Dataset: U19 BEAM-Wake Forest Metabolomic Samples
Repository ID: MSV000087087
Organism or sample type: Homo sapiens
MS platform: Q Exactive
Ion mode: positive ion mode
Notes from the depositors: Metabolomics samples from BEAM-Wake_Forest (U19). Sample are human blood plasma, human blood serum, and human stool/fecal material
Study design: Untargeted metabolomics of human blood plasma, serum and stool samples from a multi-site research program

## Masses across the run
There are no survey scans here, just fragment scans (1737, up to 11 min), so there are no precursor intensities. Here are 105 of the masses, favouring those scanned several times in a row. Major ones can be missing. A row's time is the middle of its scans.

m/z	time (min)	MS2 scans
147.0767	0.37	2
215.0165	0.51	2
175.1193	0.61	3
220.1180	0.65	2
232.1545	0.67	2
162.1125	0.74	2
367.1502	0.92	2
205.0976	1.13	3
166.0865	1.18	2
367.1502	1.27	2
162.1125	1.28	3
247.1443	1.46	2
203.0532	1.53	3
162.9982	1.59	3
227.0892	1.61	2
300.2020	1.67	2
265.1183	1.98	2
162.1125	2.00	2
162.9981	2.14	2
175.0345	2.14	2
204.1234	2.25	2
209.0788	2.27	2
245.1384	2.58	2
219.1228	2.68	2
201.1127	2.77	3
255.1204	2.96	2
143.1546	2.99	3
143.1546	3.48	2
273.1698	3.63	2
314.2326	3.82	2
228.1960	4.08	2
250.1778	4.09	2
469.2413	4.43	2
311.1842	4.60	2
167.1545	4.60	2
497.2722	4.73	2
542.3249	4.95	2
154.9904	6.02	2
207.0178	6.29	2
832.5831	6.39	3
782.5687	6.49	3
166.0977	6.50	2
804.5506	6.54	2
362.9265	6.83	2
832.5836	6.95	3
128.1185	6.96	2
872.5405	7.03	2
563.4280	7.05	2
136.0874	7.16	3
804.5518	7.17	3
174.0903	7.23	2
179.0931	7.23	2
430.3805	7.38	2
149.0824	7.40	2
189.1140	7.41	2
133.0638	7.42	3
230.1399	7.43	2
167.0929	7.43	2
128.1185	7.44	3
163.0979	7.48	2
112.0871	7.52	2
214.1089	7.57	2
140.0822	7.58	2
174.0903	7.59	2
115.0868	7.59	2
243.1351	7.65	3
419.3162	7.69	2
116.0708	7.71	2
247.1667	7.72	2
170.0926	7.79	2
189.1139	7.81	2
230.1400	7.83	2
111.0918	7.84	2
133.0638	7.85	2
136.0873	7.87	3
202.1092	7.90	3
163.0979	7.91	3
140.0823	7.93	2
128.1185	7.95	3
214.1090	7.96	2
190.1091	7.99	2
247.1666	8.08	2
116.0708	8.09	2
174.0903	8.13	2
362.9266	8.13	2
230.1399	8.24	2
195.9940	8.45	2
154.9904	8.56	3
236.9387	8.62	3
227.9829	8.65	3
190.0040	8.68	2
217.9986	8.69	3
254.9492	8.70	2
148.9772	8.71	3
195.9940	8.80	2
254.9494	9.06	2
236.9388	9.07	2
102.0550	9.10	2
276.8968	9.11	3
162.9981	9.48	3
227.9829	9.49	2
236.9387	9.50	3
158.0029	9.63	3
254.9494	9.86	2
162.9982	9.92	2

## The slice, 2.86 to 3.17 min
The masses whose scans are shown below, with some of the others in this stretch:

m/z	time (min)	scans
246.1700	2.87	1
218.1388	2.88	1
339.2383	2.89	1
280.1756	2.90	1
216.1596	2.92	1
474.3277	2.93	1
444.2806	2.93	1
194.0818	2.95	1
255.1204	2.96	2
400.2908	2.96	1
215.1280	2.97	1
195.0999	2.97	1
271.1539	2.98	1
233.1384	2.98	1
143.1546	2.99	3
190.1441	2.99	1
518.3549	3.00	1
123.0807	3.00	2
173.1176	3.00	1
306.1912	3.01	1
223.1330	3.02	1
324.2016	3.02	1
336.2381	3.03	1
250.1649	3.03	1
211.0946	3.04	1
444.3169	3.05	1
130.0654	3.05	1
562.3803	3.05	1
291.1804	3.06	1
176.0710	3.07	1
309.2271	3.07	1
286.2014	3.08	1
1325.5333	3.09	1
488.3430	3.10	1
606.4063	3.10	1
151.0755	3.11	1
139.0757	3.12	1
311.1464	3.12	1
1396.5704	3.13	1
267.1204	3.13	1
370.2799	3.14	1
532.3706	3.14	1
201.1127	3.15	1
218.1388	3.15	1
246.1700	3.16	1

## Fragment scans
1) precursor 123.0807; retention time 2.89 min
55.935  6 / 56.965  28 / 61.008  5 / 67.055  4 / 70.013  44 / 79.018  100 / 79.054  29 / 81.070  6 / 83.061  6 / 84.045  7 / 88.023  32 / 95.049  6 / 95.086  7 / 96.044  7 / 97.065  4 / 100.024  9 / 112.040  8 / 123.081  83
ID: C8H11O+; most likely C8H10O as [M+H]+. No structure assigned.
Peak assignments:
- m/z 123.081 C8H11O+ (precursor)
- m/z 97.065 C6H9O+
- m/z 95.086 C7H11+
- m/z 95.049 C6H7O+
- m/z 81.070 C6H9+
- m/z 79.054 C6H7+
- m/z 79.018 C5H3O+
- m/z 67.055 C5H7+

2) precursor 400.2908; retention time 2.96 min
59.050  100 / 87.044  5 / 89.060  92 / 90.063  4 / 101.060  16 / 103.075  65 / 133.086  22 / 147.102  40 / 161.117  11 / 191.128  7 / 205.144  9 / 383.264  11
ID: C18H42NO8+; most likely C18H38O8 as [M+NH4]+. No structure assigned. Likely class: Organooxygen compounds.
Peak assignments:
- m/z 383.264 C18H39O8+
- m/z 205.144 C10H21O4+
- m/z 191.128 C9H19O4+
- m/z 161.117 C8H17O3+
- m/z 147.102 C7H15O3+
- m/z 133.086 C6H13O3+
- m/z 103.075 C5H11O2+
- m/z 101.060 C5H9O2+
- m/z 89.060 C4H9O2+
- m/z 87.044 C4H7O2+
- m/z 59.050 C3H7O+

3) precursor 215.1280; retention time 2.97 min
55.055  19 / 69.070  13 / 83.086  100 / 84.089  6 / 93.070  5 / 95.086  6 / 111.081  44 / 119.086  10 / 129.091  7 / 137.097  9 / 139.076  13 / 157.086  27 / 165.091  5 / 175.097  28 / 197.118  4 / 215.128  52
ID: Composition C11H19O4+; not identified further.
Peak assignments:
- m/z 215.128 C11H19O4+ (precursor)
- m/z 197.118 C11H17O3+
- m/z 175.097 C8H15O4+
- m/z 165.091 C10H13O2+
- m/z 157.086 C8H13O3+
- m/z 139.076 C8H11O2+
- m/z 137.097 C9H13O+
- m/z 129.091 C7H13O2+
- m/z 119.086 C9H11+
- m/z 111.081 C7H11O+
- m/z 95.086 C7H11+
- m/z 93.070 C7H9+
- m/z 83.086 C6H11+
- m/z 69.070 C5H9+
- m/z 55.055 C4H7+

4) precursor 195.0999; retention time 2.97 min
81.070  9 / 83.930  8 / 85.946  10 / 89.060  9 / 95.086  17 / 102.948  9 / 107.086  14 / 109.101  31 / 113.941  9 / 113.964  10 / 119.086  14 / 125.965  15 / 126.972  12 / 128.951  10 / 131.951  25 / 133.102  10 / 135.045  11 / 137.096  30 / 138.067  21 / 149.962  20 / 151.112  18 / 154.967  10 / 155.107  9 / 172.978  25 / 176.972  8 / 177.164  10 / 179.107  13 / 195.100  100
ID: Best ion formula, uncertain: C9H16NaO3+. This ion alone may not settle the call.

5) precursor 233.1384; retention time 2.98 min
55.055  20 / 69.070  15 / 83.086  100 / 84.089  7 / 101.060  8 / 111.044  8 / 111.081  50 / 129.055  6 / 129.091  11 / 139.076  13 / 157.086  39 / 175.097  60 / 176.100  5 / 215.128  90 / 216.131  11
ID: Tentatively 8-(3-hydroxypropoxy)-8-oxooctanoic acid, O=C(O)CCCCCCC(=O)OCCCO or a related isomer (C11H20O5, [M+H]+).
Peak assignments:
- m/z 215.128 C11H19O4+
- m/z 175.097 C8H15O4+
- m/z 157.086 C8H13O3+
- m/z 139.076 C8H11O2+
- m/z 129.091 C7H13O2+
- m/z 129.055 C6H9O3+
- m/z 111.081 C7H11O+
- m/z 111.044 C6H7O2+
- m/z 101.060 C5H9O2+
- m/z 83.086 C6H11+
- m/z 69.070 C5H9+
- m/z 55.055 C4H7+
Candidates for C11H20O5 [M+H]+, with the chance of each:
- 38% 8-(3-hydroxypropoxy)-8-oxooctanoic acid, O=C(O)CCCCCCC(=O)OCCCO
- 4% CC(O)COC(=O)CCCCCCC(=O)O (in silico)
- 58% other

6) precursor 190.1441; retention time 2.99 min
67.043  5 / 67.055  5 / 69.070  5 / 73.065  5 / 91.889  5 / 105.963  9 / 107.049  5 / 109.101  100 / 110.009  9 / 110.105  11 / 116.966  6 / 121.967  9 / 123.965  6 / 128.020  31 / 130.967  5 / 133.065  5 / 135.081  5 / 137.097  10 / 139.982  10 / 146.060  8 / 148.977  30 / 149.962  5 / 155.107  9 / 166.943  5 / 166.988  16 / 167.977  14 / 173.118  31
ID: C9H20NO3+; most likely C9H16O3 as [M+NH4]+. No structure assigned.
Peak assignments:
- m/z 173.118 C9H17O3+
- m/z 155.107 C9H15O2+
- m/z 137.097 C9H13O+
- m/z 109.101 C8H13+
- m/z 73.065 C4H9O+
- m/z 69.070 C5H9+
- m/z 67.055 C5H7+

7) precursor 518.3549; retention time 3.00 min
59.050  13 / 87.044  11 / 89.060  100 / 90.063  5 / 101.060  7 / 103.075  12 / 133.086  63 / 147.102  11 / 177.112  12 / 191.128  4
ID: C23H52NO11+; most likely C23H48O11 as [M+NH4]+. No structure assigned. Likely class: Organooxygen compounds.
Peak assignments:
- m/z 191.128 C9H19O4+
- m/z 177.112 C8H17O4+
- m/z 147.102 C7H15O3+
- m/z 133.086 C6H13O3+
- m/z 103.075 C5H11O2+
- m/z 101.060 C5H9O2+
- m/z 89.060 C4H9O2+
- m/z 87.044 C4H7O2+
- m/z 59.050 C3H7O+

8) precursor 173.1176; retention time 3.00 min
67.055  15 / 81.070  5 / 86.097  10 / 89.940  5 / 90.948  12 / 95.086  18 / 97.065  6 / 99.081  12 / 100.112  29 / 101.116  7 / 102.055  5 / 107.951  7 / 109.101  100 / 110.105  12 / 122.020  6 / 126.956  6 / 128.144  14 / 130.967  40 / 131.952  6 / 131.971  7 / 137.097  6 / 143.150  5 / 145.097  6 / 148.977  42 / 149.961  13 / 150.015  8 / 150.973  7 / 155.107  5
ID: Elutes with scan 6, and the two masses fit one molecule, C9H16O3, as [M+NH4]+ there and [M+H]+ here. The ion is then C9H17O3+.

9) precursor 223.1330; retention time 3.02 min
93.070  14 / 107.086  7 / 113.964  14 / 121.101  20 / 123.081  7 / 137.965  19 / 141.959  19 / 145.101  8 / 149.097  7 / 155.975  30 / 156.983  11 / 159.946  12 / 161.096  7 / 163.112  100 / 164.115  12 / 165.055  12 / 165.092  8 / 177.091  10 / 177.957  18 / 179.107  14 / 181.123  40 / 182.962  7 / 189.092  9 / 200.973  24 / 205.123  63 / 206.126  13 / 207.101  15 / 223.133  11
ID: C13H19O3+; most likely C13H18O3 as [M+H]+. No structure assigned.
Peak assignments:
- m/z 223.133 C13H19O3+ (precursor)
- m/z 207.101 C12H15O3+
- m/z 205.123 C13H17O2+
- m/z 189.092 C12H13O2+
- m/z 181.123 C11H17O2+
- m/z 179.107 C11H15O2+
- m/z 177.091 C11H13O2+
- m/z 165.092 C10H13O2+
- m/z 165.055 C9H9O3+
- m/z 163.112 C11H15O+
- m/z 161.096 C11H13O+
- m/z 149.097 C10H13O+
- m/z 145.101 C11H13+
- m/z 123.081 C8H11O+
- m/z 121.101 C9H13+
- m/z 107.086 C8H11+
- m/z 93.070 C7H9+

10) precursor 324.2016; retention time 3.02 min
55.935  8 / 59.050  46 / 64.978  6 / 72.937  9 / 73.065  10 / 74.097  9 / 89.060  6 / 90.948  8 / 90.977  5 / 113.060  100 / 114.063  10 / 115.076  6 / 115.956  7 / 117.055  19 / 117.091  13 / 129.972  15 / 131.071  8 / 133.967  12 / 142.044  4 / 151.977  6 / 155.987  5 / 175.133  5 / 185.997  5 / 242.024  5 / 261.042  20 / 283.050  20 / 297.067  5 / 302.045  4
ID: C14H30NO7+; most likely C14H26O7 as [M+NH4]+. No structure assigned.
Peak assignments:
- m/z 175.133 C9H19O3+
- m/z 131.071 C6H11O3+
- m/z 117.091 C6H13O2+
- m/z 117.055 C5H9O3+
- m/z 115.076 C6H11O2+
- m/z 113.060 C6H9O2+
- m/z 89.060 C4H9O2+
- m/z 73.065 C4H9O+
- m/z 59.050 C3H7O+

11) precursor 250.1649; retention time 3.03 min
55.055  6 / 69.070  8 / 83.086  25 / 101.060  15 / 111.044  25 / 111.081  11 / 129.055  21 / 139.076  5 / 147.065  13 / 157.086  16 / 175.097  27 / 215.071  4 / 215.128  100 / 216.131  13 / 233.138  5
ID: Appears at about the same time as scan 5, and together they fit one molecule, C11H20O5, as [M+H]+ there and [M+NH4]+ here. The ion is then C11H24NO5+.
Peak assignments:
- m/z 233.138 C11H21O5+
- m/z 215.128 C11H19O4+
- m/z 175.097 C8H15O4+
- m/z 157.086 C8H13O3+
- m/z 147.065 C6H11O4+
- m/z 139.076 C8H11O2+
- m/z 129.055 C6H9O3+
- m/z 111.081 C7H11O+
- m/z 111.044 C6H7O2+
- m/z 101.060 C5H9O2+
- m/z 83.086 C6H11+
- m/z 69.070 C5H9+
- m/z 55.055 C4H7+

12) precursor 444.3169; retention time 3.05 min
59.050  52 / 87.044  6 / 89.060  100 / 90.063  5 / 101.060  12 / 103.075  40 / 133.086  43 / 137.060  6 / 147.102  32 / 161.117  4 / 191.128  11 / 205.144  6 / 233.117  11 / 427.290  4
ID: C20H46NO9+; most likely C20H42O9 as [M+NH4]+. No structure assigned. Likely class: Organooxygen compounds.
Peak assignments:
- m/z 427.290 C20H43O9+
- m/z 233.117 C14H17O3+
- m/z 205.144 C10H21O4+
- m/z 191.128 C9H19O4+
- m/z 161.117 C8H17O3+
- m/z 147.102 C7H15O3+
- m/z 137.060 C8H9O2+
- m/z 133.086 C6H13O3+
- m/z 103.075 C5H11O2+
- m/z 101.060 C5H9O2+
- m/z 89.060 C4H9O2+
- m/z 87.044 C4H7O2+
- m/z 59.050 C3H7O+

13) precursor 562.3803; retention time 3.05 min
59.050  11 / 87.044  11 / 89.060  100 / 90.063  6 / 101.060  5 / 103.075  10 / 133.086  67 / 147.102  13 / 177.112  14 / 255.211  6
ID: C25H56NO12+; most likely C25H52O12 as [M+NH4]+. No structure assigned. Likely class: Organooxygen compounds.
Peak assignments:
- m/z 255.211 C19H27+
- m/z 177.112 C8H17O4+
- m/z 147.102 C7H15O3+
- m/z 133.086 C6H13O3+
- m/z 103.075 C5H11O2+
- m/z 101.060 C5H9O2+
- m/z 89.060 C4H9O2+
- m/z 87.044 C4H7O2+
- m/z 59.050 C3H7O+
Candidates for C25H52O12 [M+NH4]+, with the chance of each:
- 6% CC(C)OCCOCCOCCOCCOCCOCCOCCOCCOCCOCCOCCO
- 5% CCOCCOCCOCCOCCOCCOCCOCCOCCOCCOCCOCCOC
- 4% CC(COCCOCCOCCOCCOCCO)OCC(C)OCC(C)OCCOCCOCCO (in silico)
- 85% other

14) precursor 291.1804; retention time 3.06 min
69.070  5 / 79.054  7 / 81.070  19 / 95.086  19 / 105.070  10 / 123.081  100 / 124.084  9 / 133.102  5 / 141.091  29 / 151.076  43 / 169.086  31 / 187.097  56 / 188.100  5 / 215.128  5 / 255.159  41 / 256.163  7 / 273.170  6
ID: C14H27O6+; most likely C14H26O6 as [M+H]+. No structure assigned.
Peak assignments:
- m/z 273.170 C14H25O5+
- m/z 255.159 C14H23O4+
- m/z 215.128 C11H19O4+
- m/z 187.097 C9H15O4+
- m/z 151.076 C9H11O2+
- m/z 141.091 C8H13O2+
- m/z 133.102 C10H13+
- m/z 123.081 C8H11O+
- m/z 105.070 C8H9+
- m/z 95.086 C7H11+
- m/z 81.070 C6H9+
- m/z 79.054 C6H7+
- m/z 69.070 C5H9+

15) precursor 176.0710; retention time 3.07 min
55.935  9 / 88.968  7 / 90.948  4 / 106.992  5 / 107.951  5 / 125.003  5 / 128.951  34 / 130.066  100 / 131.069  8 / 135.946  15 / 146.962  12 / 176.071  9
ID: [M+H]+ of C10H9NO2: Indole-3-acetic acid, O=C(O)Cc1c[nH]c2ccccc12.
Peak assignments:
- m/z 176.071 C10H10NO2+ (precursor)
- m/z 130.066 C9H8N+ indolylmethyl (quinolinium)
Candidates for C10H9NO2 [M+H]+, with the chance of each:
- 90% Indole-3-acetic acid, O=C(O)Cc1c[nH]c2ccccc12
- 10% other

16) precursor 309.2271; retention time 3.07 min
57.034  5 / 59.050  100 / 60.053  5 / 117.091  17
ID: C15H33O6+; most likely C15H32O6 as [M+H]+. No structure assigned. Likely class: Organooxygen compounds.
Peak assignments:
- m/z 117.091 C6H13O2+
- m/z 59.050 C3H7O+
- m/z 57.034 C3H5O+
Candidates for C15H32O6 [M+H]+, with the chance of each:
- 28% PPG (5), CC(O)COC(C)COC(C)COC(C)COC(C)CO
- 8% CC(O)COCC(C)OC(C)COCC(C)OC(C)CO
- 4% CC(O)COC(C)COCC(C)OCC(C)OCC(C)O
- 3% OCCCOCCCOCCCOCCCOCCCO
- 57% other

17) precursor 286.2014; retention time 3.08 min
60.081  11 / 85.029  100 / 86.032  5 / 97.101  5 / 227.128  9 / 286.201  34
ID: Composition C15H28NO4+; not identified further. Likely class: Fatty Acyls.
Peak assignments:
- m/z 286.201 C15H28NO4+ (precursor)
- m/z 227.128 C12H19O4+
- m/z 97.101 C7H13+
- m/z 85.029 C4H5O2+
- m/z 60.081 C3H10N+

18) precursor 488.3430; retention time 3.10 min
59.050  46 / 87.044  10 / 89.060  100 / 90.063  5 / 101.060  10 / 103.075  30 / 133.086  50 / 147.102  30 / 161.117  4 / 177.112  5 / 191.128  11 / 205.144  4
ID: C22H50NO10+; most likely C22H46O10 as [M+NH4]+. No structure assigned.
Peak assignments:
- m/z 205.144 C10H21O4+
- m/z 191.128 C9H19O4+
- m/z 177.112 C8H17O4+
- m/z 161.117 C8H17O3+
- m/z 147.102 C7H15O3+
- m/z 133.086 C6H13O3+
- m/z 103.075 C5H11O2+
- m/z 101.060 C5H9O2+
- m/z 89.060 C4H9O2+
- m/z 87.044 C4H7O2+
- m/z 59.050 C3H7O+
Candidates for C22H46O10 [M+NH4]+, with the chance of each:
- 28% CCCOCCOCCOCCOCCOCCOCCOCCOCCOCCOC
- 11% COCCOCCOCCOCCOCCOCCOCCOCCOCCOC(C)C
- 61% other

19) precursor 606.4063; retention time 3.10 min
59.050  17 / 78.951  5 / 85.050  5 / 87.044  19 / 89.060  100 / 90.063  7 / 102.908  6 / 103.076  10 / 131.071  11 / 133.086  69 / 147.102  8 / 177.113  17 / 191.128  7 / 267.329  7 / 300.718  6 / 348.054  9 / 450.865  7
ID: C27H60NO13+; most likely C27H56O13 as [M+NH4]+. No structure assigned. Likely class: Organooxygen compounds.
Peak assignments:
- m/z 191.128 C9H19O4+
- m/z 177.113 C8H17O4+
- m/z 147.102 C7H15O3+
- m/z 133.086 C6H13O3+
- m/z 131.071 C6H11O3+
- m/z 103.076 C5H11O2+
- m/z 89.060 C4H9O2+
- m/z 87.044 C4H7O2+
- m/z 59.050 C3H7O+

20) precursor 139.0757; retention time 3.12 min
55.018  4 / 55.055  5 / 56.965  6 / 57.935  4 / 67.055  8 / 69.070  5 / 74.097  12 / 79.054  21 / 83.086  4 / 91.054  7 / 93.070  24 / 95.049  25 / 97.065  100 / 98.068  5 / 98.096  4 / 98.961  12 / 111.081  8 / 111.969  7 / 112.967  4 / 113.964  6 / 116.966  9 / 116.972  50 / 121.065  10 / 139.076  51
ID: Composition C8H11O2+; not identified further.
Peak assignments:
- m/z 139.076 C8H11O2+ (precursor)
- m/z 121.065 C8H9O+
- m/z 111.081 C7H11O+
- m/z 97.065 C6H9O+
- m/z 95.049 C6H7O+
- m/z 93.070 C7H9+
- m/z 91.054 C7H7+
- m/z 83.086 C6H11+
- m/z 79.054 C6H7+
- m/z 69.070 C5H9+
- m/z 67.055 C5H7+
- m/z 55.055 C4H7+
- m/z 55.018 C3H3O+

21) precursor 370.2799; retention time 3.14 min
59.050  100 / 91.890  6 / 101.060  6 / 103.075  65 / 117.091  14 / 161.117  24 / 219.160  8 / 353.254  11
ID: C17H40NO7+; most likely C17H36O7 as [M+NH4]+. No structure assigned. Likely class: Organooxygen compounds.
Peak assignments:
- m/z 353.254 C17H37O7+
- m/z 161.117 C8H17O3+
- m/z 117.091 C6H13O2+
- m/z 103.075 C5H11O2+
- m/z 101.060 C5H9O2+
- m/z 59.050 C3H7O+
Candidates for C17H36O7 [M+NH4]+, with the chance of each:
- 10% CC(O)COC(C)COC(C)COC(C)COC(C)COCCO (in silico)
- 3% CC(CO)OCC(C)OCC(C)OCC(C)OCC(C)OCCO (in silico)
- 87% other

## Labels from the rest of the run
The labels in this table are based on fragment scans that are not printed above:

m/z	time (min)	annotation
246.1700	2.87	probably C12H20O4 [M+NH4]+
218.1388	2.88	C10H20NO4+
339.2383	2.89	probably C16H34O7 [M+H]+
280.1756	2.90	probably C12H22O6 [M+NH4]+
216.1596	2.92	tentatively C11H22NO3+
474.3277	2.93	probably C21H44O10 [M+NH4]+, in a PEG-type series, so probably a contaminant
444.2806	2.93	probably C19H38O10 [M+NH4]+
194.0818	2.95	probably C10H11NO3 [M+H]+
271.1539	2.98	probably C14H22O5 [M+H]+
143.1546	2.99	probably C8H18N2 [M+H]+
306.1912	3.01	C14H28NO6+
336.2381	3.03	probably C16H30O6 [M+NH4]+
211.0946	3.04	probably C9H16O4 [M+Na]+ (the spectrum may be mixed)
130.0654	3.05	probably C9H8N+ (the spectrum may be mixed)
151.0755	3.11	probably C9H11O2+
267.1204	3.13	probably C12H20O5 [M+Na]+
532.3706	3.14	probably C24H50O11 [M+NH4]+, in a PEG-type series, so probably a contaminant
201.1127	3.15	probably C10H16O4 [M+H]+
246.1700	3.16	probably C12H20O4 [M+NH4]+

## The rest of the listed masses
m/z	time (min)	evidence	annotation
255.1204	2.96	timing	probably [M+Na]+ of the molecule that gives 233.1384 (tentatively 8-(3-hydroxypropoxy)-8-oxooctanoic acid or an isomer)
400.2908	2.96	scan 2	probably C18H38O8 [M+NH4]+, in a PEG-type series, so probably a contaminant
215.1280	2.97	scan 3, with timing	probably [M+H-H2O]+ of the molecule that gives 233.1384 (tentatively 8-(3-hydroxypropoxy)-8-oxooctanoic acid or an isomer)
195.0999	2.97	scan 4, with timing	probably [M+Na]+ of the molecule that gives 190.1441 (C9H16O3)
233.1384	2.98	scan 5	tentatively 8-(3-hydroxypropoxy)-8-oxooctanoic acid or an isomer, C11H20O5 [M+H]+
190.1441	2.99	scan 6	probably C9H16O3 [M+NH4]+
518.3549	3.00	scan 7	probably C23H48O11 [M+NH4]+, in a PEG-type series, so probably a contaminant
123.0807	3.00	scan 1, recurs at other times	probably C8H10O [M+H]+ (perhaps background, or a peak's tail)
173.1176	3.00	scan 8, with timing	probably [M+H]+ of the molecule that gives 190.1441 (C9H16O3)
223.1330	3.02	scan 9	probably C13H18O3 [M+H]+
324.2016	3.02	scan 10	probably C14H26O7 [M+NH4]+
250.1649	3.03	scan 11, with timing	probably [M+NH4]+ of the molecule that gives 233.1384 (tentatively 8-(3-hydroxypropoxy)-8-oxooctanoic acid or an isomer)
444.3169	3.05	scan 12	probably C20H42O9 [M+NH4]+, in a PEG-type series, so probably a contaminant
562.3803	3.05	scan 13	probably C25H52O12 [M+NH4]+, in a PEG-type series, so probably a contaminant
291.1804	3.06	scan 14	probably C14H26O6 [M+H]+
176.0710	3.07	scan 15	Indole-3-acetic acid, C10H9NO2 [M+H]+
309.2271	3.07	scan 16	probably C15H32O6 [M+H]+
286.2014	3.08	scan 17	C15H28NO4+
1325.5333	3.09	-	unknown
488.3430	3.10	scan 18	probably C22H46O10 [M+NH4]+, in a PEG-type series, so probably a contaminant
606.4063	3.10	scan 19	probably C27H56O13 [M+NH4]+, in a PEG-type series, so probably a contaminant
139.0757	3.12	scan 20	C8H11O2+
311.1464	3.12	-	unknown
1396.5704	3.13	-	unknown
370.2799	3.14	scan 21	probably C17H36O7 [M+NH4]+, in a PEG-type series, so probably a contaminant
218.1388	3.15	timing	probably [M+NH4]+ of the molecule that gives 201.1127 (C10H16O4)

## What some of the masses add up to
- At 2.98 min, 4 masses probably come from one molecule, tentatively 8-(3-hydroxypropoxy)-8-oxooctanoic acid or an isomer (C11H20O5): 233.1384 [M+H]+, 255.1204 [M+Na]+, 250.1649 [M+NH4]+ and 215.1280 [M+H-H2O]+.
- At 2.99 min, 3 masses probably come from one molecule, C9H16O3: 190.1441 [M+NH4]+, 173.1176 [M+H]+ and 195.0999 [M+Na]+.
- At 3.15 min, 2 masses probably come from one molecule, C10H16O4: 201.1127 [M+H]+ and 218.1388 [M+NH4]+.